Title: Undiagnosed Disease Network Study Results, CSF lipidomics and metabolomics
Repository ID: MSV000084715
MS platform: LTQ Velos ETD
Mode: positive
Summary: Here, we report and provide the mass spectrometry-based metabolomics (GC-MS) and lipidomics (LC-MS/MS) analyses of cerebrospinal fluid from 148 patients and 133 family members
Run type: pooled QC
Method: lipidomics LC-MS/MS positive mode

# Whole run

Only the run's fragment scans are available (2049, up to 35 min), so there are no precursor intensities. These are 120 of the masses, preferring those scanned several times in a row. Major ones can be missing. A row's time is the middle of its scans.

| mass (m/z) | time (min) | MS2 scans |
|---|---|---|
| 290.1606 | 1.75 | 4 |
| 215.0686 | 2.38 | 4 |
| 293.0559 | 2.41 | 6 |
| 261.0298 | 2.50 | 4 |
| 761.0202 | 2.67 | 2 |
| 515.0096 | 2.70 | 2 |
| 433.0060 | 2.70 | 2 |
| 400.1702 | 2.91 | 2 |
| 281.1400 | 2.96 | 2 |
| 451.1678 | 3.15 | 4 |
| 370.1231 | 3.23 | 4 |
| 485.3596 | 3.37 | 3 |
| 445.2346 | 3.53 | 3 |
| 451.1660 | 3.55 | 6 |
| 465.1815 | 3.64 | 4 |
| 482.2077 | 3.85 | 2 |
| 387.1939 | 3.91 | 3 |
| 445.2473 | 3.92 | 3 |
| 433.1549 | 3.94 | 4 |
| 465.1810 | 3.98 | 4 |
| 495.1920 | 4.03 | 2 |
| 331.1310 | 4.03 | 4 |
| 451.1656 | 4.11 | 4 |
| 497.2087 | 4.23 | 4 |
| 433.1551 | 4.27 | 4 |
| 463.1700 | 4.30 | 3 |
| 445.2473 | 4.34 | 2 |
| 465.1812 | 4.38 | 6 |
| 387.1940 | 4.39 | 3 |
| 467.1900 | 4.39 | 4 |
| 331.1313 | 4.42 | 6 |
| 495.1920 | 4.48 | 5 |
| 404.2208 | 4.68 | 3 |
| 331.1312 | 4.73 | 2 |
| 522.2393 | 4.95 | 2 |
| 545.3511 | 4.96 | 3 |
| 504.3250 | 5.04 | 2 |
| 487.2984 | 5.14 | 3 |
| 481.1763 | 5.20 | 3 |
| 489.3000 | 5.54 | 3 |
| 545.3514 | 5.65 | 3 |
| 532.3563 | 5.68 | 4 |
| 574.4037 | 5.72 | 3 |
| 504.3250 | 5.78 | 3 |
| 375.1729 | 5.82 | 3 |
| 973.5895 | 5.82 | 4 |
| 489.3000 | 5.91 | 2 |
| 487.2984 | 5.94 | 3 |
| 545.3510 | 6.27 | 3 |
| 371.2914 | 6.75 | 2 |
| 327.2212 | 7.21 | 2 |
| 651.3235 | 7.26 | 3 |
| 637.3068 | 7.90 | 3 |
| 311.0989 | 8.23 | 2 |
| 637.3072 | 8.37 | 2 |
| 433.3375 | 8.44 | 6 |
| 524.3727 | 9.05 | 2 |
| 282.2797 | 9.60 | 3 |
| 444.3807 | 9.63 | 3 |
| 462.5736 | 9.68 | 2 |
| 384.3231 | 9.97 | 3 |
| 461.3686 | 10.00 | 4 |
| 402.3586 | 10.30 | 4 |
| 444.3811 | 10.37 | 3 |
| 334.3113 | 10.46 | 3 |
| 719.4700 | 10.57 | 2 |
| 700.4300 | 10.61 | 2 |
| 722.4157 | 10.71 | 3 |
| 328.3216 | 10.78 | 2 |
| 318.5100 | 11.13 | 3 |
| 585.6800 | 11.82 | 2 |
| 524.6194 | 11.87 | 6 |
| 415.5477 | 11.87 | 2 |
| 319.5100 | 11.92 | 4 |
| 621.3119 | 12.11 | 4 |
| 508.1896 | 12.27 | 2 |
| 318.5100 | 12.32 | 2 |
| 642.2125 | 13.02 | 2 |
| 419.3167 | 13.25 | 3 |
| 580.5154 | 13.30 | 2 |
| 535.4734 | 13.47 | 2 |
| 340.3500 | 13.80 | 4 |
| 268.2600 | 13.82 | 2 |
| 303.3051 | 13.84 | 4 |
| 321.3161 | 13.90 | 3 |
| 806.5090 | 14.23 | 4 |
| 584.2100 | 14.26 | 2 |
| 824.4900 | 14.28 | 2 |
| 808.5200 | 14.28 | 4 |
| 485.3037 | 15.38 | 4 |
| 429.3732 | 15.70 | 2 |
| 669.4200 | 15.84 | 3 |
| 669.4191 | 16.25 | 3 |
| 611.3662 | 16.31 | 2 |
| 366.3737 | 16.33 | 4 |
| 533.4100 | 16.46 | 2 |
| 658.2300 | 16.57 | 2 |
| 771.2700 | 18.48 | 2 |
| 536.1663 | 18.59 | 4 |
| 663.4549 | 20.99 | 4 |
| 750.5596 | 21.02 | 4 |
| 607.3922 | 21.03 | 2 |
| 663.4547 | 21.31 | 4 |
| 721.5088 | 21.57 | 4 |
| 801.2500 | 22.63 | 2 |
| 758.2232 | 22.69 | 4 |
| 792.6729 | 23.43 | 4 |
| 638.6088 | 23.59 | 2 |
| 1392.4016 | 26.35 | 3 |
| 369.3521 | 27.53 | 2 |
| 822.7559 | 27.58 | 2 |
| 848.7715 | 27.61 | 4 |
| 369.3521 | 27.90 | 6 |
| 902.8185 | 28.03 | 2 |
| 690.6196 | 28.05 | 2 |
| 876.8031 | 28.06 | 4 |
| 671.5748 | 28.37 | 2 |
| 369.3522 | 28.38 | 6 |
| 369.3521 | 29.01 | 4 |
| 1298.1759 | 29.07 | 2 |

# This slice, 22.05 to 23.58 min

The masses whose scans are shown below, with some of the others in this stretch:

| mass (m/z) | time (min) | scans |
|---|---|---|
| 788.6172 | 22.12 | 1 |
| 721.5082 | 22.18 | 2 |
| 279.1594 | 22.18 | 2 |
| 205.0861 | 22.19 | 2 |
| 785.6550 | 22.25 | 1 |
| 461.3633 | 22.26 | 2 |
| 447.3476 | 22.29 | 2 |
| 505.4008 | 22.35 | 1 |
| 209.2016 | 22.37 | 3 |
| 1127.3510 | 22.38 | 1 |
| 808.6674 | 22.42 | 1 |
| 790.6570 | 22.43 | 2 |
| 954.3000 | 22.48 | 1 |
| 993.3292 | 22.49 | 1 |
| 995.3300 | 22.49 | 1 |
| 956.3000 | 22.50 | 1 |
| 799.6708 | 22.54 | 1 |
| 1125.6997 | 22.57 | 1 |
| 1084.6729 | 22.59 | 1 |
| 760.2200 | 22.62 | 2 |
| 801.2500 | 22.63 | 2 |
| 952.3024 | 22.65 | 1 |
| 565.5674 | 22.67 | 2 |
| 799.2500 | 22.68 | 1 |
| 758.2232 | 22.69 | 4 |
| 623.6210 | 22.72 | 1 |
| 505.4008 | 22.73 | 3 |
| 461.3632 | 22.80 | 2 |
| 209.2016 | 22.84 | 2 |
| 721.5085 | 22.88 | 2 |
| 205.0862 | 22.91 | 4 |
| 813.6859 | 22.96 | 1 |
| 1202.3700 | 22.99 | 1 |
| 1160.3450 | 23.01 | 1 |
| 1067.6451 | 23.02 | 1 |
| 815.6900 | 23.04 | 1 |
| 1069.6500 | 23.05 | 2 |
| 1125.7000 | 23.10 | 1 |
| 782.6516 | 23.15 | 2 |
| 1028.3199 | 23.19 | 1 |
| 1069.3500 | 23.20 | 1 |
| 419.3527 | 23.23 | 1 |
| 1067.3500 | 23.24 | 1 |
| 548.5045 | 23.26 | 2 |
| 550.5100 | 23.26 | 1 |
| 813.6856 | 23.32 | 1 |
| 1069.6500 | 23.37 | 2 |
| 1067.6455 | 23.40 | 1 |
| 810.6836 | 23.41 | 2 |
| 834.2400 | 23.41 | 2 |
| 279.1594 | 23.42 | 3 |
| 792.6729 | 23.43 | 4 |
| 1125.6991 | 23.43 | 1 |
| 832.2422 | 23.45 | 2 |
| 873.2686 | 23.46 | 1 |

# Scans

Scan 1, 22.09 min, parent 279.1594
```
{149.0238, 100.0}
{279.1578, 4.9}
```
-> C16H23O4+; most likely C16H22O4 as [M+H]+. No structure assigned. (p = 0.96). Likely class: Benzene and substituted derivatives.
Peak assignments:
- 279.1578: C16H23O4+ precursor
- 149.0238: C8H5O3+
Possible structures for C16H22O4 [M+H]+ (probability):
- 35% Dibutyl phthalate, CCCCOC(=O)c1ccccc1C(=O)OCCCC
- 6% Octyl hydrogen phthalate, CCCCCCCCOC(=O)c1ccccc1C(=O)O
- 6% Diisobutyl phthalate, CC(C)COC(=O)c1ccccc1C(=O)OCC(C)C
- 53% none of these

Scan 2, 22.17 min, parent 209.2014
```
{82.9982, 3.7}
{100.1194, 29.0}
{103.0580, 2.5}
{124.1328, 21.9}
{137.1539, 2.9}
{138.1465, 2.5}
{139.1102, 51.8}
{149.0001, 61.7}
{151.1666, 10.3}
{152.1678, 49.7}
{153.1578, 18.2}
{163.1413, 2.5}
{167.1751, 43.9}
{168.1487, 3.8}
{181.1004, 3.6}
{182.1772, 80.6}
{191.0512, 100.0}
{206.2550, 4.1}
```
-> Composition C13H25N2+; not identified further. This scan alone may not settle the call.

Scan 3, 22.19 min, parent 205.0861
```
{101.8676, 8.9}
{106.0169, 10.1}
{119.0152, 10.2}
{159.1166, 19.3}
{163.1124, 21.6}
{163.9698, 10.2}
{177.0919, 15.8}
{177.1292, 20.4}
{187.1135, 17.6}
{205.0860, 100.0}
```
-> Tentative composition C12H13O3+. This scan alone may not settle the call.

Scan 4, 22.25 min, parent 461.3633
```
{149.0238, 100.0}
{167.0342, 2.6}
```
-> C29H49O4+; most likely C29H48O4 as [M+H]+. No structure assigned. (p = 0.90).
Peak assignments:
- 149.0238: C8H5O3+
Possible structures for C29H48O4 [M+H]+ (probability):
- 16% 1-O-decyl 2-O-undecyl benzene-1,2-dicarboxylate, CCCCCCCCCCCOC(=O)c1ccccc1C(=O)OCCCCCCCCCC
- 10% 2-henicosoxycarbonylbenzoic acid, CCCCCCCCCCCCCCCCCCCCCOC(=O)c1ccccc1C(=O)O
- 3% 2-O-heptan-2-yl 1-O-tetradecyl benzene-1,2-dicarboxylate, CCCCCCCCCCCCCCOC(=O)c1ccccc1C(=O)OC(C)CCCCC
- 71% none of these

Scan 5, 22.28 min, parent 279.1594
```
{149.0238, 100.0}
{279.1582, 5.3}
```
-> C16H23O4+; most likely C16H22O4 as [M+H]+. No structure assigned. (p = 0.79).
Peak assignments:
- 279.1582: C16H23O4+ precursor
- 149.0238: C8H5O3+
Possible structures for C16H22O4 [M+H]+ (probability):
- 30% Dibutyl phthalate, CCCCOC(=O)c1ccccc1C(=O)OCCCC
- 7% Octyl hydrogen phthalate, CCCCCCCCOC(=O)c1ccccc1C(=O)O
- 6% Diisobutyl phthalate, CC(C)COC(=O)c1ccccc1C(=O)OCC(C)C
- 57% none of these

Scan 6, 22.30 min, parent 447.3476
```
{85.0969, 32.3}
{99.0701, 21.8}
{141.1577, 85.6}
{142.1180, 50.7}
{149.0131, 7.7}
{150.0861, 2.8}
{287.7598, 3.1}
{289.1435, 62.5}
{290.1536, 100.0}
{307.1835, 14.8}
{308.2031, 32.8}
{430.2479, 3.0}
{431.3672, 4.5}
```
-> Tentative composition C28H47O4+. Some main peaks are unassigned, so the spectrum may be mixed.

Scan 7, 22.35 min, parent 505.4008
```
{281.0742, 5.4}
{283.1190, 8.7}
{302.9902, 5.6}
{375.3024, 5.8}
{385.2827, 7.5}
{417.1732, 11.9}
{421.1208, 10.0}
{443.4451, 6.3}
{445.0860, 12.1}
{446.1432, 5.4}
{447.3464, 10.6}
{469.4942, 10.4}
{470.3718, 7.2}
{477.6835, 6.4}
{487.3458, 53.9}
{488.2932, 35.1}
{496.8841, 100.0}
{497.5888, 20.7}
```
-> Tentative composition C30H53N2O4+. This scan alone may not settle the call.

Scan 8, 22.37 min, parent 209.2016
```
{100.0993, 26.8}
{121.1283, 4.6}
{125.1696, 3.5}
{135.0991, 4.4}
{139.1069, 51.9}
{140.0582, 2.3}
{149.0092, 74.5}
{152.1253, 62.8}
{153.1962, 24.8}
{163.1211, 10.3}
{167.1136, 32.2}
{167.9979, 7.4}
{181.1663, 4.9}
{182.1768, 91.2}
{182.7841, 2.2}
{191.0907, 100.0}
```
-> Composition C13H25N2+; not identified further. This scan alone may not settle the call.

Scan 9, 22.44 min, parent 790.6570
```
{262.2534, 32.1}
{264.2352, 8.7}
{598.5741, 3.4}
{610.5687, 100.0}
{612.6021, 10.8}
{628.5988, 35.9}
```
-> A weak lead: HexCer 42:3;O2, C48H89NO8, [M+H-H2O]+. This scan alone may not settle the call. (p = 0.52).
Peak assignments:
- 610.5687: C42H74O2+•
- 262.2534: C18H32N+

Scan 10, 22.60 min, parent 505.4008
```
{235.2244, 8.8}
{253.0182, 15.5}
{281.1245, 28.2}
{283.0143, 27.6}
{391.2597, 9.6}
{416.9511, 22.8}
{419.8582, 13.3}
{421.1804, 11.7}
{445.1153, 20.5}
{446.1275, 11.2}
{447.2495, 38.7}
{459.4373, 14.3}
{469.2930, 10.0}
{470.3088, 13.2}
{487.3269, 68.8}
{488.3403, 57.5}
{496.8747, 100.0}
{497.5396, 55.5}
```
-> Tentative composition C30H53N2O4+. This scan alone may not settle the call.

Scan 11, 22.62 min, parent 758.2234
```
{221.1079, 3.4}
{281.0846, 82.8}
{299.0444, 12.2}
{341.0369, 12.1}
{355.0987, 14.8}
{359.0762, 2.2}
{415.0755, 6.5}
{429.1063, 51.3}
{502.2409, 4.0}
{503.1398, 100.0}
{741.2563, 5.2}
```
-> Reads as siloxane background ion. This scan alone may not settle the call. (p = 0.93)

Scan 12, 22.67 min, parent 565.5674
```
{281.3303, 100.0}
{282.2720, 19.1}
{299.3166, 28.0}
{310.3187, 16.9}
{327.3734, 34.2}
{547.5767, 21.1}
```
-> Composition C36H73N2O2+; not identified further. This scan alone may not settle the call. Some main peaks are unassigned, so the spectrum may be mixed.

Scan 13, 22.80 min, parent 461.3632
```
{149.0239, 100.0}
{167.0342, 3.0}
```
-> C29H49O4+; most likely C29H48O4 as [M+H]+. No structure assigned. (p = 0.98).
Peak assignments:
- 149.0239: C8H5O3+
Possible structures for C29H48O4 [M+H]+ (probability):
- 23% 1-O-decyl 2-O-undecyl benzene-1,2-dicarboxylate, CCCCCCCCCCCOC(=O)c1ccccc1C(=O)OCCCCCCCCCC
- 11% 2-henicosoxycarbonylbenzoic acid, CCCCCCCCCCCCCCCCCCCCCOC(=O)c1ccccc1C(=O)O
- 66% none of these

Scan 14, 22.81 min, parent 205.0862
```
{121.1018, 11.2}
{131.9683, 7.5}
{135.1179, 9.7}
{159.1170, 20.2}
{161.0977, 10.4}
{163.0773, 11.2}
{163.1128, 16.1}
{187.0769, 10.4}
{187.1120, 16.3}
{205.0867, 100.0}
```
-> C12H13O3+; most likely C12H12O3 as [M+H]+. No structure assigned.

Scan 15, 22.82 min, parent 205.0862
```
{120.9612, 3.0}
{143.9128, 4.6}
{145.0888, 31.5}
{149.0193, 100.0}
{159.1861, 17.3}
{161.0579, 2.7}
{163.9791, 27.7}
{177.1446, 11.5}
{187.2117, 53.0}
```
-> Composition C12H13O3+; not identified further. This scan alone may not settle the call. Some main peaks are unassigned, so the spectrum may be mixed.

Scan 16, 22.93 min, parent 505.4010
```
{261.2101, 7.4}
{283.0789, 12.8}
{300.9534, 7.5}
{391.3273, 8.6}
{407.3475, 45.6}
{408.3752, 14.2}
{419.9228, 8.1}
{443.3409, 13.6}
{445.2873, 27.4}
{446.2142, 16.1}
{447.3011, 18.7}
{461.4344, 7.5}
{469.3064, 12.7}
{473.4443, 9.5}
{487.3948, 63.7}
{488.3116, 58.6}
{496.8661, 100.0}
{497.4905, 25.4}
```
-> Tentative composition C30H53N2O4+. This scan alone may not settle the call.

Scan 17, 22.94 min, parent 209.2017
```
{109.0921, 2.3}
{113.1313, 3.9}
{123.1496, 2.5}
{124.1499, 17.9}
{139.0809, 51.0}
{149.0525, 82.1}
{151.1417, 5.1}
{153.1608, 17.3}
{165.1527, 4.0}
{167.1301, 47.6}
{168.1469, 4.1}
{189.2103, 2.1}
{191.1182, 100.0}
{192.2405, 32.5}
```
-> Composition C13H25N2+; not identified further. This scan alone may not settle the call.

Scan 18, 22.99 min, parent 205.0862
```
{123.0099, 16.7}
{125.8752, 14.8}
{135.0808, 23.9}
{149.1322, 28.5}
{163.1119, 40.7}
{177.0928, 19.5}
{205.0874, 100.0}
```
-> Tentative composition C12H13O3+. This scan alone may not settle the call.

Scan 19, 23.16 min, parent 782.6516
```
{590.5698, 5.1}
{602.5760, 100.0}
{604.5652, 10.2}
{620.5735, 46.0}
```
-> Composition C46H88NO8+; not identified further. This scan alone may not settle the call.

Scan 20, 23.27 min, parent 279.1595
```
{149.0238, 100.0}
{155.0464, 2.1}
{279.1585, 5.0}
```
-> C16H23O4+; most likely C16H22O4 as [M+H]+. No structure assigned. (p = 0.78).
Peak assignments:
- 279.1585: C16H23O4+ precursor
- 149.0238: C8H5O3+
Possible structures for C16H22O4 [M+H]+ (probability):
- 30% Dibutyl phthalate, CCCCOC(=O)c1ccccc1C(=O)OCCCC
- 7% Diisobutyl phthalate, CC(C)COC(=O)c1ccccc1C(=O)OCC(C)C
- 7% Octyl hydrogen phthalate, CCCCCCCCOC(=O)c1ccccc1C(=O)O
- 56% none of these

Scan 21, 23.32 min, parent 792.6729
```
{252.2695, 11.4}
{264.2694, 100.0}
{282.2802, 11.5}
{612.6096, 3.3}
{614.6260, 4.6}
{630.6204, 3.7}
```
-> Probably HexCer 42:2;O2, C48H91NO8, as [M+H-H2O]+. (p = 0.82).
Peak assignments:
- 614.6260: C42H80NO+
- 282.2802: C18H36NO+
- 264.2694: C18H34N+
- 252.2695: C17H34N+

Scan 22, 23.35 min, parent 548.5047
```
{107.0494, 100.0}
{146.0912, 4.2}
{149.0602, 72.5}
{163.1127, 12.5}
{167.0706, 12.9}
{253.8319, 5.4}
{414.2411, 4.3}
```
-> [M+NH4]+ of C35H62O3; probably Irganox 1076, CCCCCCCCCCCCCCCCCCOC(=O)CCc1cc(C(C)(C)C)c(O)c(C(C)(C)C)c1 or a near isomer. (p = 0.81).
Peak assignments:
- 167.0706: C9H11O3+
- 163.1127: C11H15O+
- 149.0602: C9H9O2+
- 107.0494: C7H7O+

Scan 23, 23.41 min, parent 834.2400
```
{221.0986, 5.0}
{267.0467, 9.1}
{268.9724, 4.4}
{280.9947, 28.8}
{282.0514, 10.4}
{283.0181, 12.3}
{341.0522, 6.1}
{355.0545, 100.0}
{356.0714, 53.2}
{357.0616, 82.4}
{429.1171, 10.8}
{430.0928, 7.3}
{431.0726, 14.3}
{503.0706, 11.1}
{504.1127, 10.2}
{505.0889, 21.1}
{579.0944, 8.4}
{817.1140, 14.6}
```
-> Reads as siloxane background ion. This scan alone may not settle the call. (p = 0.93)

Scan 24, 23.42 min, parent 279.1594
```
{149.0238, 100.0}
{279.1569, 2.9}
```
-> C16H23O4+; most likely C16H22O4 as [M+H]+. No structure assigned. (p = 0.96).
Peak assignments:
- 279.1569: C16H23O4+ precursor
- 149.0238: C8H5O3+

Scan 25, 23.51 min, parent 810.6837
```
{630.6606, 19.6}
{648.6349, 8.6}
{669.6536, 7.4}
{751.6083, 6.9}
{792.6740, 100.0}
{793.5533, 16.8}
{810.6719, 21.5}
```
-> A weak lead: HexCer 42:2;O2, C48H91NO8, [M+H]+. (p = 0.63).
Peak assignments:
- 792.6740: C48H90NO7+
- 751.6083: C45H83O8+

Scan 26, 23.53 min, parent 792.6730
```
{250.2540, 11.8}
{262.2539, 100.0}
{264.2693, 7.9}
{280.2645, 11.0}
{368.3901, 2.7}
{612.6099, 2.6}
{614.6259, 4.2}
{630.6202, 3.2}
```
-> A weak lead: HexCer 42:2;O2, C48H91NO8, [M+H-H2O]+. (p = 0.61).
Peak assignments:
- 614.6259: C42H80NO+
- 280.2645: C18H34NO+
- 264.2693: C18H34N+
- 262.2539: C18H32N+
- 250.2540: C17H32N+

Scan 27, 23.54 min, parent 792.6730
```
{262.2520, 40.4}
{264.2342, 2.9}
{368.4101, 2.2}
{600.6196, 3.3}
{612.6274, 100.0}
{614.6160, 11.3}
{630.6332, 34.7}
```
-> Tentative composition C48H90NO7+.

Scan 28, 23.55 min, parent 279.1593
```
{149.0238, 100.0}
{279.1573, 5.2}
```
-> C16H23O4+; most likely C16H22O4 as [M+H]+. No structure assigned. (p = 0.95). Likely class: Benzene and substituted derivatives.
Peak assignments:
- 279.1573: C16H23O4+ precursor
- 149.0238: C8H5O3+
Possible structures for C16H22O4 [M+H]+ (probability):
- 28% Dibutyl phthalate, CCCCOC(=O)c1ccccc1C(=O)OCCCC
- 6% Octyl hydrogen phthalate, CCCCCCCCOC(=O)c1ccccc1C(=O)O
- 6% Diisobutyl phthalate, CC(C)COC(=O)c1ccccc1C(=O)OCC(C)C
- 60% none of these

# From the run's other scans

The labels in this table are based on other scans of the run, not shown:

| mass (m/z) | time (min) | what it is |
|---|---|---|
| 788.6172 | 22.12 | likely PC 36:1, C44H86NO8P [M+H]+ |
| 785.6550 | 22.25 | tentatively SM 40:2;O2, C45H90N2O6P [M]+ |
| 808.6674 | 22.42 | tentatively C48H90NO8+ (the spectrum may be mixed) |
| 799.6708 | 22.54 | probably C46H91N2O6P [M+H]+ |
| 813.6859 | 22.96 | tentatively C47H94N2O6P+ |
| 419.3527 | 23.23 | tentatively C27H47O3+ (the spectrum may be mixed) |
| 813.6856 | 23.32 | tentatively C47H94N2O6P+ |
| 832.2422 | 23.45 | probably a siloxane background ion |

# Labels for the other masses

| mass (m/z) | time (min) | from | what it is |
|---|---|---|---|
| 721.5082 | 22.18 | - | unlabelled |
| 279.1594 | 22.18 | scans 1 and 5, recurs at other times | probably C16H22O4 [M+H]+ (perhaps background, or a peak's tail) |
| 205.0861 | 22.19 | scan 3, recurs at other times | tentatively C12H13O3+ (perhaps background, or a peak's tail) |
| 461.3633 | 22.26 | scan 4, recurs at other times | probably C29H48O4 [M+H]+ (perhaps background, or a peak's tail) |
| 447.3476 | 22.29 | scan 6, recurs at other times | tentatively C28H47O4+ (the spectrum may be mixed) (perhaps background, or a peak's tail) |
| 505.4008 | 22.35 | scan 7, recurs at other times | tentatively C30H53N2O4+ (perhaps background, or a peak's tail) |
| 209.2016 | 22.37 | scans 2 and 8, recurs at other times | probably C13H25N2+ (perhaps background, or a peak's tail) |
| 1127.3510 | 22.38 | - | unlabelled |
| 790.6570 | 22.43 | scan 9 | tentatively HexCer 42:3;O2, C48H89NO8 [M+H-H2O]+ |
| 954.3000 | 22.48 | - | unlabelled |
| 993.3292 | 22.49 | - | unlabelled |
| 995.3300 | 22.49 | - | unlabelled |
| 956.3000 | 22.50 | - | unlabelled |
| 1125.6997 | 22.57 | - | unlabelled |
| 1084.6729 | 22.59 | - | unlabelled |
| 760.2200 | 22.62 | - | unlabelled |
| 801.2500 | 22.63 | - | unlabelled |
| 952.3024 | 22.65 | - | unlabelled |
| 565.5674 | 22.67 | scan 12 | probably C36H73N2O2+ (the spectrum may be mixed) |
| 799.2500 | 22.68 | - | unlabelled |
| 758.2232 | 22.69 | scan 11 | probably a siloxane background ion |
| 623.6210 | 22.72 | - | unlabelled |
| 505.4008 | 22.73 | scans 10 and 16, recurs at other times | tentatively C30H53N2O4+ (perhaps background, or a peak's tail) |
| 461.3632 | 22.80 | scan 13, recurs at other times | probably C29H48O4 [M+H]+ (perhaps background, or a peak's tail) |
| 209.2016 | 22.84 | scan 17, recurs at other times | probably C13H25N2+ (perhaps background, or a peak's tail) |
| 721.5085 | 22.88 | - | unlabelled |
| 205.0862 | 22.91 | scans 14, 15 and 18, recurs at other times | probably C12H12O3 [M+H]+ (perhaps background, or a peak's tail) |
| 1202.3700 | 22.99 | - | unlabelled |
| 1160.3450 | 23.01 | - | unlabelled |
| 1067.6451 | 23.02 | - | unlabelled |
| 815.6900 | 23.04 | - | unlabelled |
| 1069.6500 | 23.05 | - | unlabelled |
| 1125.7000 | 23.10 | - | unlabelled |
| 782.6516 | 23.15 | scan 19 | probably C46H88NO8+ |
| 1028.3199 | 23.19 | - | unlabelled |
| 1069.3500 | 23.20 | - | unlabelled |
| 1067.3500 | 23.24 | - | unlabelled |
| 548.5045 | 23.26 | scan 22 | likely Irganox 1076 or an isomer, C35H62O3 [M+NH4]+, usually a lab contaminant |
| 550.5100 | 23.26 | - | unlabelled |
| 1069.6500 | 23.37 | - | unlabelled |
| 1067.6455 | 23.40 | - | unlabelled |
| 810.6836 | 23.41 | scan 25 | tentatively HexCer 42:2;O2, C48H91NO8 [M+H]+ |
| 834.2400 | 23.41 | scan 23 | probably a siloxane background ion |
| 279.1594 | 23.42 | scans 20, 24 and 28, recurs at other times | probably C16H22O4 [M+H]+ (perhaps background, or a peak's tail) |
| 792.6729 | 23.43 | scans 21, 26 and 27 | likely HexCer 42:2;O2, C48H91NO8 [M+H-H2O]+ |
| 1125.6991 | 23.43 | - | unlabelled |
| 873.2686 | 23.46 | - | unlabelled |